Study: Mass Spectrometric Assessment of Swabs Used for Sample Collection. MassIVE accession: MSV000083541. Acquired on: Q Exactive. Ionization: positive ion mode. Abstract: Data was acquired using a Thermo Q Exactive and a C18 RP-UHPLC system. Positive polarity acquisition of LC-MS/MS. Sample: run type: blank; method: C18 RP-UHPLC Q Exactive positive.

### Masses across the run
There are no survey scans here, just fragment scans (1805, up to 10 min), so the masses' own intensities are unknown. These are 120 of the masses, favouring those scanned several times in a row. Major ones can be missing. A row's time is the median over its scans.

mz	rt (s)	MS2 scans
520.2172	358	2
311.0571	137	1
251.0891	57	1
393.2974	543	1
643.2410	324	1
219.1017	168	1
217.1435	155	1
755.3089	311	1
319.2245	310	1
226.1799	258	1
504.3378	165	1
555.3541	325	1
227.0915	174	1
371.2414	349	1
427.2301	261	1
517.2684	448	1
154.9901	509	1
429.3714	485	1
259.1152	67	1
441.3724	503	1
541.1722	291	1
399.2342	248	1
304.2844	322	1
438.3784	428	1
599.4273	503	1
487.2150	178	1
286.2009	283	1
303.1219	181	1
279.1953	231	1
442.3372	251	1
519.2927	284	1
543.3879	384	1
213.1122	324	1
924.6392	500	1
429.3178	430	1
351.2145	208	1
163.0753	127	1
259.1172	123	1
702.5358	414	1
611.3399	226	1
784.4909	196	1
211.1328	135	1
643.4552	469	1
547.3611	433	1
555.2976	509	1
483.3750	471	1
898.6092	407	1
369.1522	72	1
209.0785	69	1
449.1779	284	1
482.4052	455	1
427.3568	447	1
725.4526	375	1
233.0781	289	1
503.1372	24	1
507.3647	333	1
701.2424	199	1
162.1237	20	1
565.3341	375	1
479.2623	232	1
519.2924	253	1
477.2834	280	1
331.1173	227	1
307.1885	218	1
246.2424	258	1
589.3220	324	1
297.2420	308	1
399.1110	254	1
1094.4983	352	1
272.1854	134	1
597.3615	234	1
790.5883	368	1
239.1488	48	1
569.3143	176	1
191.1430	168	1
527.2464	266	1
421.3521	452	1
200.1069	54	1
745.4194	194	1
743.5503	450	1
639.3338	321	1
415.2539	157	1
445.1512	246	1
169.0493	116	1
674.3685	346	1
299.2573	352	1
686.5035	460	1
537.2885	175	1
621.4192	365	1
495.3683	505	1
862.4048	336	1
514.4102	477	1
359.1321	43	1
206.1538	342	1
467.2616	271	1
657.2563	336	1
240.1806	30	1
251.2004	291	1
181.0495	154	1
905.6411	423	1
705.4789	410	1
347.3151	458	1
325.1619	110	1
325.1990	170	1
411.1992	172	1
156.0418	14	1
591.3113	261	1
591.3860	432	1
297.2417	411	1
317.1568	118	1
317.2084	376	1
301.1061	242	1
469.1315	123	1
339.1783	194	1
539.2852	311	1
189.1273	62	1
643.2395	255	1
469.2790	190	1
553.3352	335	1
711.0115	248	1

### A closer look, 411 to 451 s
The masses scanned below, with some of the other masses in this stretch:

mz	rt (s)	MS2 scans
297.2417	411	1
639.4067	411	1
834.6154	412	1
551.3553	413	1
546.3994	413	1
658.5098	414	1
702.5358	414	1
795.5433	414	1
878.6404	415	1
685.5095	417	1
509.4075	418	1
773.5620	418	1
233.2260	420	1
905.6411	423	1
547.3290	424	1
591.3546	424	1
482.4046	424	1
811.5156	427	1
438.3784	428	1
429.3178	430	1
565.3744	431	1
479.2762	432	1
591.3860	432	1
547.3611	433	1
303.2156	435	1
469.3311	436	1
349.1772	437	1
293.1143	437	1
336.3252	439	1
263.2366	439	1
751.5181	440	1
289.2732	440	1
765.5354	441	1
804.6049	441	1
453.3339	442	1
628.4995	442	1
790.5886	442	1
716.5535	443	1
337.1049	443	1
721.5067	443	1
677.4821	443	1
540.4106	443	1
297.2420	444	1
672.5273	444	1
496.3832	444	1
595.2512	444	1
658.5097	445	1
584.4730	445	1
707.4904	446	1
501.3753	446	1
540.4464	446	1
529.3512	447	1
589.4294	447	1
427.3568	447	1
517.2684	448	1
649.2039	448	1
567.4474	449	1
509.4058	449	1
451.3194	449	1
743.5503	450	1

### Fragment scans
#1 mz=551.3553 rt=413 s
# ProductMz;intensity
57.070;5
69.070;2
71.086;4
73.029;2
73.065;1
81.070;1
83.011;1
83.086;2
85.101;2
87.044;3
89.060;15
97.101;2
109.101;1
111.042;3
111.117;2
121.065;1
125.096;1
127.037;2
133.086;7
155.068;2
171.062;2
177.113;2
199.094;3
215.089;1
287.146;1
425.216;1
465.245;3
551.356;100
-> C29H52NaO8+; most likely C29H52O8 as [M+Na]+. No structure assigned.
Peak formulas, by exact mass: m/z 57.070 C4H9+ | m/z 69.070 C5H9+ | m/z 71.086 C5H11+ | m/z 73.029 C3H5O2+ | m/z 73.065 C4H9O+ | m/z 81.070 C6H9+ | m/z 83.011 C2H4NaO2+ | m/z 83.086 C6H11+ | m/z 85.101 C6H13+ | m/z 87.044 C4H7O2+ | m/z 97.101 C7H13+ | m/z 109.101 C8H13+ | m/z 111.042 C4H8NaO2+ | m/z 111.117 C8H15+ | m/z 121.065 C8H9O+ | m/z 127.037 C4H8NaO3+ | m/z 155.068 C6H12NaO3+ | m/z 171.062 C6H12NaO4+ | m/z 199.094 C8H16NaO4+ | m/z 215.089 C8H16NaO5+ | m/z 287.146 C12H24NaO6+ | m/z 425.216 C20H34NaO8+ (loss of C9H18) | m/z 465.245 C23H38NaO8+ (loss of C6H14) | m/z 551.356 precursor
Structure candidates for C29H52O8 [M+Na]+, most likely first: CCCCCCC(C)(C)c1ccc(OCCOCCOCCOCCOCCOCCOCCO)cc1 (0.36) | CCCCCCCCCc1ccc(OCCOCCOCCOCCOCCOCCOCCO)cc1 (0.05) | other (0.59)

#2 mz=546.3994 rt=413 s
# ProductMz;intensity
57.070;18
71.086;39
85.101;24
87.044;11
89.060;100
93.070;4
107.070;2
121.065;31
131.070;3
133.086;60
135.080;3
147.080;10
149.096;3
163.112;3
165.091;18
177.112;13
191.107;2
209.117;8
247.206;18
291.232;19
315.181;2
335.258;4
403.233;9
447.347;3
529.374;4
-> Appears at about the same time as scan 1, and the two masses fit one molecule, C29H52O8, as [M+Na]+ there and [M+NH4]+ here. [M+NH4]+ of C29H52O8; a weak lead is CCCCCCCCCc1ccc(OCCOCCOCCOCCOCCOCCOCCO)cc1 or something close to it. Likely class: Benzene and substituted derivatives.
Peak formulas, by exact mass: m/z 57.070 C4H9+ | m/z 71.086 C5H11+ | m/z 85.101 C6H13+ | m/z 87.044 C4H7O2+ | m/z 121.065 C8H9O+ | m/z 147.080 C10H11O+ | m/z 165.091 C10H13O2+ | m/z 209.117 C12H17O3+ | m/z 247.206 C17H27O+ | m/z 291.232 C19H31O2+ | m/z 403.233 C20H35O8+ (loss of C9H21N) | m/z 529.374 C29H53O8+ (loss of NH3)
Structure candidates for C29H52O8 [M+NH4]+, most likely first: CCCCCCCCCc1ccc(OCCOCCOCCOCCOCCOCCOCCO)cc1 (0.22) | CCCCCCC(C)(C)c1ccc(OCCOCCOCCOCCOCCOCCOCCO)cc1 (0.18) | other (0.60)

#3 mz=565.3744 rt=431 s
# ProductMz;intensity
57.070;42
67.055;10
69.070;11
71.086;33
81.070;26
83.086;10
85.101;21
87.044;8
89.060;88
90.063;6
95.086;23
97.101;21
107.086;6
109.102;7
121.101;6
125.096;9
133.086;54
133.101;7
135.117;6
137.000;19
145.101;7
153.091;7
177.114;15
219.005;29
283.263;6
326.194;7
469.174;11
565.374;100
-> By mass alone: 145.101 C11H13+, 135.117 C10H15+, 133.101 C10H13+, 133.086 C6H13O3+, 121.101 C9H13+, 109.102 C8H13+, 107.086 C8H11+, 97.101 C7H13+, 95.086 C7H11+, 89.060 C4H9O2+, 87.044 C4H7O2+, 85.101 C6H13+, 83.086 C6H11+, 81.070 C6H9+, 71.086 C5H11+, 69.070 C5H9+, 67.055 C5H7+, 57.070 C4H9+. No confident formula. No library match.

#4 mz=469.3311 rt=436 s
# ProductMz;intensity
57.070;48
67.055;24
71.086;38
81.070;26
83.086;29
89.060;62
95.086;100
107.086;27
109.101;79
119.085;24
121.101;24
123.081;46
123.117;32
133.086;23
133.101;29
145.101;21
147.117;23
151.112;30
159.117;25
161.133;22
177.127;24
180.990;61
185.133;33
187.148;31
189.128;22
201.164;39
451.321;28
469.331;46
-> Composition C30H45O4+; not identified further.
Peak formulas, by exact mass: m/z 57.070 C4H9+ | m/z 67.055 C5H7+ | m/z 71.086 C5H11+ | m/z 81.070 C6H9+ | m/z 83.086 C6H11+ | m/z 95.086 C7H11+ | m/z 107.086 C8H11+ | m/z 109.101 C8H13+ | m/z 119.085 C9H11+ | m/z 121.101 C9H13+ | m/z 123.117 C9H15+ | m/z 133.101 C10H13+ | m/z 145.101 C11H13+ | m/z 147.117 C11H15+ | m/z 151.112 C10H15O+ | m/z 159.117 C12H15+ | m/z 161.133 C12H17+ | m/z 177.127 C12H17O+ | m/z 185.133 C14H17+ | m/z 187.148 C14H19+ | m/z 189.128 C13H17O+ | m/z 201.164 C15H21+ | m/z 451.321 C30H43O3+ (loss of H2O) | m/z 469.331 precursor

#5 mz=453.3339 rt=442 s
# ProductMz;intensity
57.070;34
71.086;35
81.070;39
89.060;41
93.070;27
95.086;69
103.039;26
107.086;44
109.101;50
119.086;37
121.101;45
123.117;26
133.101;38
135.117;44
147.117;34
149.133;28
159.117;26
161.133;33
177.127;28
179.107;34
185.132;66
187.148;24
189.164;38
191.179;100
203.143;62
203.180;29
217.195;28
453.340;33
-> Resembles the [M+H-H2O]+ spectrum of Ursolic acid (CC1CCC2(C(=O)O)CCC3(C)C(=CCC4C5(C)CCC(O)C(C)(C)C5CCC43C)C2C1C, m/z 439.3571); the precursor differs by +O -H2. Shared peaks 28, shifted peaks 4. Ion formula C30H45O3+. The link is tentative.
Peak formulas, by exact mass: m/z 57.070 C4H9+ | m/z 81.070 C6H9+ | m/z 93.070 C7H9+ | m/z 95.086 C7H11+ | m/z 107.086 C8H11+ | m/z 109.101 C8H13+ | m/z 119.086 C9H11+ | m/z 121.101 C9H13+ | m/z 123.117 C9H15+ | m/z 133.101 C10H13+ | m/z 135.117 C10H15+ | m/z 147.117 C11H15+ | m/z 149.133 C11H17+ | m/z 159.117 C12H15+ | m/z 161.133 C12H17+ | m/z 177.127 C12H17O+ | m/z 187.148 C14H19+ | m/z 189.164 C14H21+ | m/z 191.179 C14H23+ | m/z 203.143 C14H19O+ | m/z 203.180 C15H23+ | m/z 217.195 C16H25+ | m/z 453.340 precursor

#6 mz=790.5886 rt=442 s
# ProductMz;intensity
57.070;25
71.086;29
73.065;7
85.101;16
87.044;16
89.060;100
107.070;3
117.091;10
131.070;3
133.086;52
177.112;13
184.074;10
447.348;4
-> C39H84NO14+; most likely C39H80O14 as [M+NH4]+. No structure assigned.
Peak formulas, by exact mass: m/z 57.070 C4H9+ | m/z 71.086 C5H11+ | m/z 73.065 C4H9O+ | m/z 85.101 C6H13+ | m/z 87.044 C4H7O2+ | m/z 89.060 C4H9O2+ | m/z 117.091 C6H13O2+ | m/z 133.086 C6H13O3+ | m/z 177.112 C8H17O4+
Structure candidates for C39H80O14 [M+NH4]+, most likely first: CCCCCCCCCCCCCOCCOCCOCCOCCOCCOCCOCCOCCOCCOCCOCCOCCOCCO (0.26) | CC(C)CCCCCCCCCCOCCOCCOCCOCCOCCOCCOCCOCCOCCOCCOCCOCCOCCO (0.05) | other (0.69)

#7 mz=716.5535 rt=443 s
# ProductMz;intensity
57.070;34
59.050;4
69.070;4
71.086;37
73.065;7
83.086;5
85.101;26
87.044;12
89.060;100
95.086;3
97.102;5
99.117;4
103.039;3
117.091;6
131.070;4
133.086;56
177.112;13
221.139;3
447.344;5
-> [M+NH4]+ of C36H74O12; a weak lead is CCCCCCCCCCCCCCOCCOCCOCCOCCOCCOCCOCCOCCOCCOCCOCCO or something close to it. Likely class: Organooxygen compounds.
Peak formulas, by exact mass: m/z 57.070 C4H9+ | m/z 71.086 C5H11+ | m/z 73.065 C4H9O+ | m/z 83.086 C6H11+ | m/z 85.101 C6H13+ | m/z 87.044 C4H7O2+ | m/z 89.060 C4H9O2+ | m/z 97.102 C7H13+ | m/z 117.091 C6H13O2+ | m/z 131.070 C6H11O3+ | m/z 133.086 C6H13O3+ | m/z 177.112 C8H17O4+

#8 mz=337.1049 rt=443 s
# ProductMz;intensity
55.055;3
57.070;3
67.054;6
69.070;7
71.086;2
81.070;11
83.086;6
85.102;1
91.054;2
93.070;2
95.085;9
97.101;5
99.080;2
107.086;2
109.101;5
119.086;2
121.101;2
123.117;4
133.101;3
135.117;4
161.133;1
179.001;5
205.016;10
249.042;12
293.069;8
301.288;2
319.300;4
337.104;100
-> C18H18NaO5+; most likely C18H18O5 as [M+Na]+. No structure assigned. A better scan would help confirm this.
Peak formulas, by exact mass: m/z 55.055 C4H7+ | m/z 57.070 C4H9+ | m/z 67.054 C5H7+ | m/z 69.070 C5H9+ | m/z 71.086 C5H11+ | m/z 81.070 C6H9+ | m/z 83.086 C6H11+ | m/z 85.102 C6H13+ | m/z 91.054 C7H7+ | m/z 93.070 C7H9+ | m/z 95.085 C7H11+ | m/z 97.101 C7H13+ | m/z 99.080 C6H11O+ | m/z 107.086 C8H11+ | m/z 109.101 C8H13+ | m/z 119.086 C9H11+ | m/z 121.101 C9H13+ | m/z 133.101 C10H13+ | m/z 135.117 C10H15+ | m/z 337.104 precursor

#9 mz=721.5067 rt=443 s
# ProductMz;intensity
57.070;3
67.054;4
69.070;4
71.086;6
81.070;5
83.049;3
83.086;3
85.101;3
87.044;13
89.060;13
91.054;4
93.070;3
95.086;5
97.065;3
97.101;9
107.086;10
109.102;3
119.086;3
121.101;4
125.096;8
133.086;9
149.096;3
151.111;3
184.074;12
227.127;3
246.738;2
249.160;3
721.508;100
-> Appears at about the same time as scan 7, and together they fit one molecule, C36H74O12, as [M+NH4]+ there and [M+Na]+ here. From this scan alone: By mass alone: 149.096 C10H13O+, 133.086 C6H13O3+, 121.101 C9H13+, 119.086 C9H11+, 109.102 C8H13+, 107.086 C8H11+, 97.101 C7H13+, 97.065 C6H9O+, 95.086 C7H11+, 93.070 C7H9+, 91.054 C7H7+, 89.060 C4H9O2+, 87.044 C4H7O2+, 85.101 C6H13+, 83.086 C6H11+, 83.049 C5H7O+, 81.070 C6H9+, 71.086 C5H11+, 69.070 C5H9+, 67.054 C5H7+, 57.070 C4H9+. Formula candidates: C38H73O12+, score 0.25. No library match.

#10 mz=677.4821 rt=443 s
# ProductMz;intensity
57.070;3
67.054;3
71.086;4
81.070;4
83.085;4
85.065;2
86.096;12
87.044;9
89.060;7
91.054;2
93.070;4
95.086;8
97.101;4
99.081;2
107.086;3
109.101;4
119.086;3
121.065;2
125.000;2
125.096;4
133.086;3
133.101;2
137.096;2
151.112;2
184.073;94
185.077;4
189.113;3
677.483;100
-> By mass alone: 95.086 C7H11+, 89.060 C4H9O2+, 87.044 C4H7O2+, 86.096 C5H12N+. No confident formula. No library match.

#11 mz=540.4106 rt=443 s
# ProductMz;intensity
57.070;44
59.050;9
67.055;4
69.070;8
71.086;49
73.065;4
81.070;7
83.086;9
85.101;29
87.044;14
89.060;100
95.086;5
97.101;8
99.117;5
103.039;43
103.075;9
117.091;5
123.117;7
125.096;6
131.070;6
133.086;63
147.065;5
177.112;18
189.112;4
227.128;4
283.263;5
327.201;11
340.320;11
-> [M+NH4]+ of C27H54O9; a weak lead is CCCCCCCCCCCCCOCCOCCOCCOCCOCCOCCOCC(=O)O or something close to it. Likely class: Carboxylic acids and derivatives.
Peak formulas, by exact mass: m/z 57.070 C4H9+ | m/z 59.050 C3H7O+ | m/z 67.055 C5H7+ | m/z 69.070 C5H9+ | m/z 71.086 C5H11+ | m/z 73.065 C4H9O+ | m/z 81.070 C6H9+ | m/z 83.086 C6H11+ | m/z 85.101 C6H13+ | m/z 87.044 C4H7O2+ | m/z 89.060 C4H9O2+ | m/z 95.086 C7H11+ | m/z 97.101 C7H13+ | m/z 99.117 C7H15+ | m/z 103.039 C4H7O3+ | m/z 103.075 C5H11O2+ | m/z 117.091 C6H13O2+ | m/z 123.117 C9H15+ | m/z 131.070 C6H11O3+ | m/z 133.086 C6H13O3+ | m/z 147.065 C6H11O4+ | m/z 177.112 C8H17O4+ | m/z 189.112 C9H17O4+ | m/z 227.128 C12H19O4+ | m/z 283.263 C18H35O2+ | m/z 327.201 C14H31O8+

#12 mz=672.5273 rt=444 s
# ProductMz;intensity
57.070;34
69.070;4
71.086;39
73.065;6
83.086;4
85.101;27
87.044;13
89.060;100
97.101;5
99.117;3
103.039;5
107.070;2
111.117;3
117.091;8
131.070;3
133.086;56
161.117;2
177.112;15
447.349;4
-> [M+NH4]+ of C34H70O11; a weak lead is CCCCCCCCCCCCCCOCCOCCOCCOCCOCCOCCOCCOCCOCCOCCO or something close to it.
Peak formulas, by exact mass: m/z 57.070 C4H9+ | m/z 69.070 C5H9+ | m/z 71.086 C5H11+ | m/z 73.065 C4H9O+ | m/z 83.086 C6H11+ | m/z 85.101 C6H13+ | m/z 87.044 C4H7O2+ | m/z 89.060 C4H9O2+ | m/z 97.101 C7H13+ | m/z 103.039 C4H7O3+ | m/z 117.091 C6H13O2+ | m/z 133.086 C6H13O3+ | m/z 177.112 C8H17O4+

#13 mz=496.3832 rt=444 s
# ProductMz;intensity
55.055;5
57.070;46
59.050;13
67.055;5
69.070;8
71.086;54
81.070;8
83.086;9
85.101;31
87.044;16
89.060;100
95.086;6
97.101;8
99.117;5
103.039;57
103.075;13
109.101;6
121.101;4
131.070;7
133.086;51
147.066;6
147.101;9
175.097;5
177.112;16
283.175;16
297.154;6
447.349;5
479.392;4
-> [M+NH4]+ of C25H50O8; a weak lead is CCCCCCCCCCCCCOCCOCCOCCOCCOCCOCC(=O)O or something close to it. Likely class: Carboxylic acids and derivatives.
Peak formulas, by exact mass: m/z 55.055 C4H7+ | m/z 57.070 C4H9+ | m/z 59.050 C3H7O+ | m/z 67.055 C5H7+ | m/z 69.070 C5H9+ | m/z 71.086 C5H11+ | m/z 81.070 C6H9+ | m/z 83.086 C6H11+ | m/z 85.101 C6H13+ | m/z 87.044 C4H7O2+ | m/z 89.060 C4H9O2+ | m/z 95.086 C7H11+ | m/z 97.101 C7H13+ | m/z 99.117 C7H15+ | m/z 103.039 C4H7O3+ | m/z 103.075 C5H11O2+ | m/z 109.101 C8H13+ | m/z 131.070 C6H11O3+ | m/z 133.086 C6H13O3+ | m/z 147.066 C6H11O4+ | m/z 147.101 C7H15O3+ | m/z 175.097 C8H15O4+ | m/z 177.112 C8H17O4+ | m/z 283.175 C12H27O7+ | m/z 297.154 C12H25O8+ (loss of C13H29N)

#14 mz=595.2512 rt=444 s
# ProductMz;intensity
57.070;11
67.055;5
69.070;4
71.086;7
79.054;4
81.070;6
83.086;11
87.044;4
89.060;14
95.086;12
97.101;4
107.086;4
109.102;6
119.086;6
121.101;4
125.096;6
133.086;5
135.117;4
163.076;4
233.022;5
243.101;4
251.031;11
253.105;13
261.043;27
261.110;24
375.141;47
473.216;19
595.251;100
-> By mass alone: 135.117 C10H15+, 121.101 C9H13+, 119.086 C9H11+, 109.102 C8H13+, 107.086 C8H11+, 97.101 C7H13+, 95.086 C7H11+, 89.060 C4H9O2+, 87.044 C4H7O2+, 83.086 C6H11+, 81.070 C6H9+, 79.054 C6H7+, 71.086 C5H11+, 69.070 C5H9+, 67.055 C5H7+, 57.070 C4H9+. No confident formula. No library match.

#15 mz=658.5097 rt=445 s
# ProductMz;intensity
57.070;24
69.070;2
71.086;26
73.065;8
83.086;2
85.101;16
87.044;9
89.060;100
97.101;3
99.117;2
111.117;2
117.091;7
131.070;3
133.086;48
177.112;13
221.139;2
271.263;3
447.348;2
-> [M+NH4]+ of C33H68O11; a weak lead is C13-Alcohol-10-ethoxylate, CCCCCCCCCCCCCOCCOCCOCCOCCOCCOCCOCCOCCOCCOCCO or something close to it.
Peak formulas, by exact mass: m/z 57.070 C4H9+ | m/z 71.086 C5H11+ | m/z 73.065 C4H9O+ | m/z 85.101 C6H13+ | m/z 87.044 C4H7O2+ | m/z 89.060 C4H9O2+ | m/z 117.091 C6H13O2+ | m/z 133.086 C6H13O3+ | m/z 177.112 C8H17O4+
Structure candidates for C33H68O11 [M+NH4]+, most likely first: C13-Alcohol-10-ethoxylate, CCCCCCCCCCCCCOCCOCCOCCOCCOCCOCCOCCOCCOCCOCCO (0.38) | CC(C)CCCCCCCCCCOCCOCCOCCOCCOCCOCCOCCOCCOCCOCCO (0.04) | other (0.58)

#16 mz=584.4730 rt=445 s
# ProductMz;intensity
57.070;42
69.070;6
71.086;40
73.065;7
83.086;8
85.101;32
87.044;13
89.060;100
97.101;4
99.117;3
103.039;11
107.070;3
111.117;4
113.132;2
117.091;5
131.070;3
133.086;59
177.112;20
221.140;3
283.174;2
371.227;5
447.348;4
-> [M+NH4]+ of C30H62O9; a weak lead is CCCCCCCCCCCCCCOCCOCCOCCOCCOCCOCCOCCOCCO or something close to it.
Peak formulas, by exact mass: m/z 57.070 C4H9+ | m/z 69.070 C5H9+ | m/z 71.086 C5H11+ | m/z 73.065 C4H9O+ | m/z 83.086 C6H11+ | m/z 85.101 C6H13+ | m/z 87.044 C4H7O2+ | m/z 89.060 C4H9O2+ | m/z 103.039 C4H7O3+ | m/z 117.091 C6H13O2+ | m/z 133.086 C6H13O3+ | m/z 177.112 C8H17O4+ | m/z 371.227 C16H35O9+

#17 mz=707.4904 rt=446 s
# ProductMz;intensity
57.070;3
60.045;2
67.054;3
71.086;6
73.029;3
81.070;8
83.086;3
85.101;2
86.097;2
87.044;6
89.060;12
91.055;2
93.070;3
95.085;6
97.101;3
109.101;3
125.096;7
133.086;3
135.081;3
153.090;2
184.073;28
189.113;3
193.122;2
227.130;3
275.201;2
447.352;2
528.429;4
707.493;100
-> By mass alone: 135.081 C9H11O+, 109.101 C8H13+, 97.101 C7H13+, 95.085 C7H11+, 93.070 C7H9+, 91.055 C7H7+, 89.060 C4H9O2+, 87.044 C4H7O2+, 86.097 C5H12N+, 85.101 C6H13+, 83.086 C6H11+, 81.070 C6H9+, 73.029 C3H5O2+, 71.086 C5H11+, 67.054 C5H7+, 60.045 C2H6NO+, 57.070 C4H9+. No confident formula. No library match.

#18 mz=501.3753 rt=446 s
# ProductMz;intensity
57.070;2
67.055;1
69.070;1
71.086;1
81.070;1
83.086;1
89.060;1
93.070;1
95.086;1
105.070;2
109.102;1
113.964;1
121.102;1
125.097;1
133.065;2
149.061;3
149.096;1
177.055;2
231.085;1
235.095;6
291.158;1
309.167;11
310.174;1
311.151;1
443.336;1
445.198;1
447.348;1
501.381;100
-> By mass alone: 121.102 C9H13+, 109.102 C8H13+, 105.070 C8H9+, 95.086 C7H11+, 93.070 C7H9+, 89.060 C4H9O2+, 83.086 C6H11+, 81.070 C6H9+, 71.086 C5H11+, 67.055 C5H7+, 57.070 C4H9+. No confident formula. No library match.

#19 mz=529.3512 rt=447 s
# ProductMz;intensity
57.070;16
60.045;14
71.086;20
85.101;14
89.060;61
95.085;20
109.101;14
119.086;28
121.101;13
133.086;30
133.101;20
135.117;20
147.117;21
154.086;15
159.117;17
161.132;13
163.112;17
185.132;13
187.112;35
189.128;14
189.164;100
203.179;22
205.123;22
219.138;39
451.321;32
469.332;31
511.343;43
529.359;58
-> Losses from the precursor: H2O to 511.343, C2H4O2 to 469.332. By mass alone: 163.112 C11H15O+, 161.132 C12H17+, 159.117 C12H15+, 154.086 C8H12NO2+, 147.117 C11H15+, 135.117 C10H15+, 133.101 C10H13+, 133.086 C6H13O3+, 121.101 C9H13+, 119.086 C9H11+, 109.101 C8H13+, 95.085 C7H11+, 89.060 C4H9O2+, 85.101 C6H13+, 71.086 C5H11+, 60.045 C2H6NO+, 57.070 C4H9+. No confident formula. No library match.

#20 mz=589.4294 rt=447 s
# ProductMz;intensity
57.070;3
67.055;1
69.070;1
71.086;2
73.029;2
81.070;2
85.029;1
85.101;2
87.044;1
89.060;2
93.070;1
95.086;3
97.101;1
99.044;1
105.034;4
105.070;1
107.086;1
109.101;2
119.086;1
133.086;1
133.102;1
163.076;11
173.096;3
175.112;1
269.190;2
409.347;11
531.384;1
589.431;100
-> Comes out with scan 16, and together they fit one molecule, C30H62O9, as [M+NH4]+ there and [M+Na]+ here. So this ion is probably C30H62NaO9+.
Peak formulas, by exact mass: m/z 57.070 C4H9+ | m/z 67.055 C5H7+ | m/z 69.070 C5H9+ | m/z 71.086 C5H11+ | m/z 73.029 C3H5O2+ | m/z 81.070 C6H9+ | m/z 85.029 C4H5O2+ | m/z 85.101 C6H13+ | m/z 87.044 C4H7O2+ | m/z 89.060 C4H9O2+ | m/z 93.070 C7H9+ | m/z 95.086 C7H11+ | m/z 97.101 C7H13+ | m/z 99.044 C5H7O2+ | m/z 105.034 C7H5O+ | m/z 105.070 C8H9+ | m/z 107.086 C8H11+ | m/z 109.101 C8H13+ | m/z 119.086 C9H11+ | m/z 133.086 C6H13O3+ | m/z 133.102 C10H13+ | m/z 163.076 C10H11O2+ | m/z 173.096 C12H13O+ | m/z 175.112 C12H15O+ | m/z 269.190 C19H25O+ | m/z 589.431 precursor

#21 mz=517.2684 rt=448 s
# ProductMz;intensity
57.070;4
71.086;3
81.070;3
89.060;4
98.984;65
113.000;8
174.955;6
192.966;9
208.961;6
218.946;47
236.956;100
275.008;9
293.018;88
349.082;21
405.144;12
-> Formula candidates: C22H47O9P2+, score 0.13. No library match.

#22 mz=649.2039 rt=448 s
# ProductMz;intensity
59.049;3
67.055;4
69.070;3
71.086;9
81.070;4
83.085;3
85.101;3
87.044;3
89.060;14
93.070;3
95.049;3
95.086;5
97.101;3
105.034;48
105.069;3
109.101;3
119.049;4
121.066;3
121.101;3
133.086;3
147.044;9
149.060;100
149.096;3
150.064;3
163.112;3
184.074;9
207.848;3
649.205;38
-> By mass alone: 95.086 C7H11+, 89.060 C4H9O2+, 71.086 C5H11+. Formula candidates: C20H41O23+, score 0.19; C31H38O13P+, score 0.17; C21H37N4O19+, score 0.11. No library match.

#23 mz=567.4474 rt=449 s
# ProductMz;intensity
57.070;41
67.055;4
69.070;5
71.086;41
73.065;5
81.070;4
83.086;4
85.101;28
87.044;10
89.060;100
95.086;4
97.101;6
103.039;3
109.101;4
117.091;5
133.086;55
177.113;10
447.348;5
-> Comes out with scan 16, and the two masses fit one molecule, C30H62O9, as [M+NH4]+ there and [M+H]+ here. [M+H]+ of C30H62O9; a weak lead is CCCCCCCCCCCCCCOCCOCCOCCOCCOCCOCCOCCOCCO or something close to it. Likely class: Organooxygen compounds.
Peak formulas, by exact mass: m/z 57.070 C4H9+ | m/z 69.070 C5H9+ | m/z 71.086 C5H11+ | m/z 73.065 C4H9O+ | m/z 81.070 C6H9+ | m/z 83.086 C6H11+ | m/z 85.101 C6H13+ | m/z 87.044 C4H7O2+ | m/z 89.060 C4H9O2+ | m/z 95.086 C7H11+ | m/z 97.101 C7H13+ | m/z 117.091 C6H13O2+ | m/z 133.086 C6H13O3+ | m/z 177.113 C8H17O4+

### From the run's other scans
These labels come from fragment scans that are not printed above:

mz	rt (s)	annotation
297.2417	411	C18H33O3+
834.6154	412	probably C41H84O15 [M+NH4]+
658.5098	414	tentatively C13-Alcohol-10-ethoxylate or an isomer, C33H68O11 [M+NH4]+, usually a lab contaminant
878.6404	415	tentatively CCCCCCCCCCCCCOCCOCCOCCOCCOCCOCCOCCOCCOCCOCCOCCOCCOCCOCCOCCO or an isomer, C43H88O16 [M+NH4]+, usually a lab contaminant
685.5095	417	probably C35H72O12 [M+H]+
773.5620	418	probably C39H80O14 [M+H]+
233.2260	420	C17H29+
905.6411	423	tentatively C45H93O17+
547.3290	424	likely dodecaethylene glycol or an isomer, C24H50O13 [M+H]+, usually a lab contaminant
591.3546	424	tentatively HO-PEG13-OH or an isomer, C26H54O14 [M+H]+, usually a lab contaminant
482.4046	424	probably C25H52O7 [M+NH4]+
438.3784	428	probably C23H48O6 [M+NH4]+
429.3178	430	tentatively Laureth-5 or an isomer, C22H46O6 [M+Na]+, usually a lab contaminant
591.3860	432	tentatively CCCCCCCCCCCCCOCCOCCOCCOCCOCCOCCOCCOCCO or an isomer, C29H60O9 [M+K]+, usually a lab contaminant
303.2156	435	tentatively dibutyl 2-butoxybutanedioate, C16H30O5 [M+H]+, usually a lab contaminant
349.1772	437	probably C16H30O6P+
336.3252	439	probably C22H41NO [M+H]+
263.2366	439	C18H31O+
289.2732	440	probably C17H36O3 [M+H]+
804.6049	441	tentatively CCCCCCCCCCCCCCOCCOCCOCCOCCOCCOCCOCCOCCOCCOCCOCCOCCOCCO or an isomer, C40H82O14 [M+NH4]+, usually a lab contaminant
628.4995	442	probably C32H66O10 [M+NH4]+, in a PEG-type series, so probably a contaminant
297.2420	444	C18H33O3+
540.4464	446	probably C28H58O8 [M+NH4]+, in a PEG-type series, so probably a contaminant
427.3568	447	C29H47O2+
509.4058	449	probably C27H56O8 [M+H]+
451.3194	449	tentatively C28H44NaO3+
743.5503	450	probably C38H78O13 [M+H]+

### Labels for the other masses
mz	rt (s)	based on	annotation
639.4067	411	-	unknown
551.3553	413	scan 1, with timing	probably [M+Na]+ of the molecule that gives 546.3994 (tentatively CCCCCCCCCc1ccc(OCCOCCOCCOCCOCCOCCOCCO)cc1 or an isomer), usually a lab contaminant
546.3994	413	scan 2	tentatively CCCCCCCCCc1ccc(OCCOCCOCCOCCOCCOCCOCCO)cc1 or an isomer, C29H52O8 [M+NH4]+, usually a lab contaminant
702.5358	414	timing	probably [M+NH4]+ of the molecule that gives 685.5095 (C35H72O12)
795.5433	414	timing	probably [M+Na]+ of the molecule that gives 773.5620 (C39H80O14)
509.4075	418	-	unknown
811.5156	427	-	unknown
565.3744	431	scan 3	unknown
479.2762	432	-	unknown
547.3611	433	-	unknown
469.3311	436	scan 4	C30H45O4+
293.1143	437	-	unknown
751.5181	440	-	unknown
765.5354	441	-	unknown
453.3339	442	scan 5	C30H45O3+
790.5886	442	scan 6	probably C39H80O14 [M+NH4]+
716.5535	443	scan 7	tentatively CCCCCCCCCCCCCCOCCOCCOCCOCCOCCOCCOCCOCCOCCOCCOCCO or an isomer, C36H74O12 [M+NH4]+, usually a lab contaminant
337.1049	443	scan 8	probably C18H18O5 [M+Na]+
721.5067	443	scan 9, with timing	probably [M+Na]+ of the molecule that gives 716.5535 (C36H74O12), usually a lab contaminant
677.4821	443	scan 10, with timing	probably [M+Na]+ of the molecule that gives 672.5273 (C34H70O11), usually a lab contaminant
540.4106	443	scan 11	tentatively CCCCCCCCCCCCCOCCOCCOCCOCCOCCOCCOCC(=O)O or an isomer, C27H54O9 [M+NH4]+, usually a lab contaminant
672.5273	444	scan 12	tentatively CCCCCCCCCCCCCCOCCOCCOCCOCCOCCOCCOCCOCCOCCOCCO or an isomer, C34H70O11 [M+NH4]+, usually a lab contaminant
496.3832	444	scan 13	tentatively CCCCCCCCCCCCCOCCOCCOCCOCCOCCOCC(=O)O or an isomer, C25H50O8 [M+NH4]+, usually a lab contaminant
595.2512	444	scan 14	unknown
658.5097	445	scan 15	tentatively C13-Alcohol-10-ethoxylate or an isomer, C33H68O11 [M+NH4]+, usually a lab contaminant
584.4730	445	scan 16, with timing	probably [M+NH4]+ of the molecule that gives 567.4474 (tentatively CCCCCCCCCCCCCCOCCOCCOCCOCCOCCOCCOCCOCCO or an isomer), usually a lab contaminant
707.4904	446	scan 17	unknown
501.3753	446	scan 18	unknown
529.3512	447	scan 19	unknown
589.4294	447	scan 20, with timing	probably [M+Na]+ of the molecule that gives 567.4474 (tentatively CCCCCCCCCCCCCCOCCOCCOCCOCCOCCOCCOCCOCCO or an isomer), usually a lab contaminant
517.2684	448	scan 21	unknown
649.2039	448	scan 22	unknown
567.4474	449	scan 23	tentatively CCCCCCCCCCCCCCOCCOCCOCCOCCOCCOCCOCCOCCO or an isomer, C30H62O9 [M+H]+, usually a lab contaminant

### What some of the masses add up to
- At 413 s, 2 masses probably come from one molecule, tentatively CCCCCCCCCc1ccc(OCCOCCOCCOCCOCCOCCOCCO)cc1 or an isomer (C29H52O8), usually a lab contaminant: 546.3994 [M+NH4]+ and 551.3553 [M+Na]+.
- At 417 s, 2 masses probably come from one molecule, C35H72O12: 685.5095 [M+H]+ and 702.5358 [M+NH4]+.
- At 418 s, 2 masses probably come from one molecule, C39H80O14: 773.5620 [M+H]+ and 795.5433 [M+Na]+.
- At 443 s, 2 masses probably come from one molecule, tentatively CCCCCCCCCCCCCCOCCOCCOCCOCCOCCOCCOCCOCCOCCOCCOCCO or an isomer (C36H74O12), usually a lab contaminant: 716.5535 [M+NH4]+ and 721.5067 [M+Na]+.
- At 444 s, 2 masses probably come from one molecule, tentatively CCCCCCCCCCCCCCOCCOCCOCCOCCOCCOCCOCCOCCOCCOCCO or an isomer (C34H70O11), usually a lab contaminant: 672.5273 [M+NH4]+ and 677.4821 [M+Na]+.
- At 449 s, 3 masses probably come from one molecule, tentatively CCCCCCCCCCCCCCOCCOCCOCCOCCOCCOCCOCCOCCO or an isomer (C30H62O9), usually a lab contaminant: 567.4474 [M+H]+, 589.4294 [M+Na]+ and 584.4730 [M+NH4]+.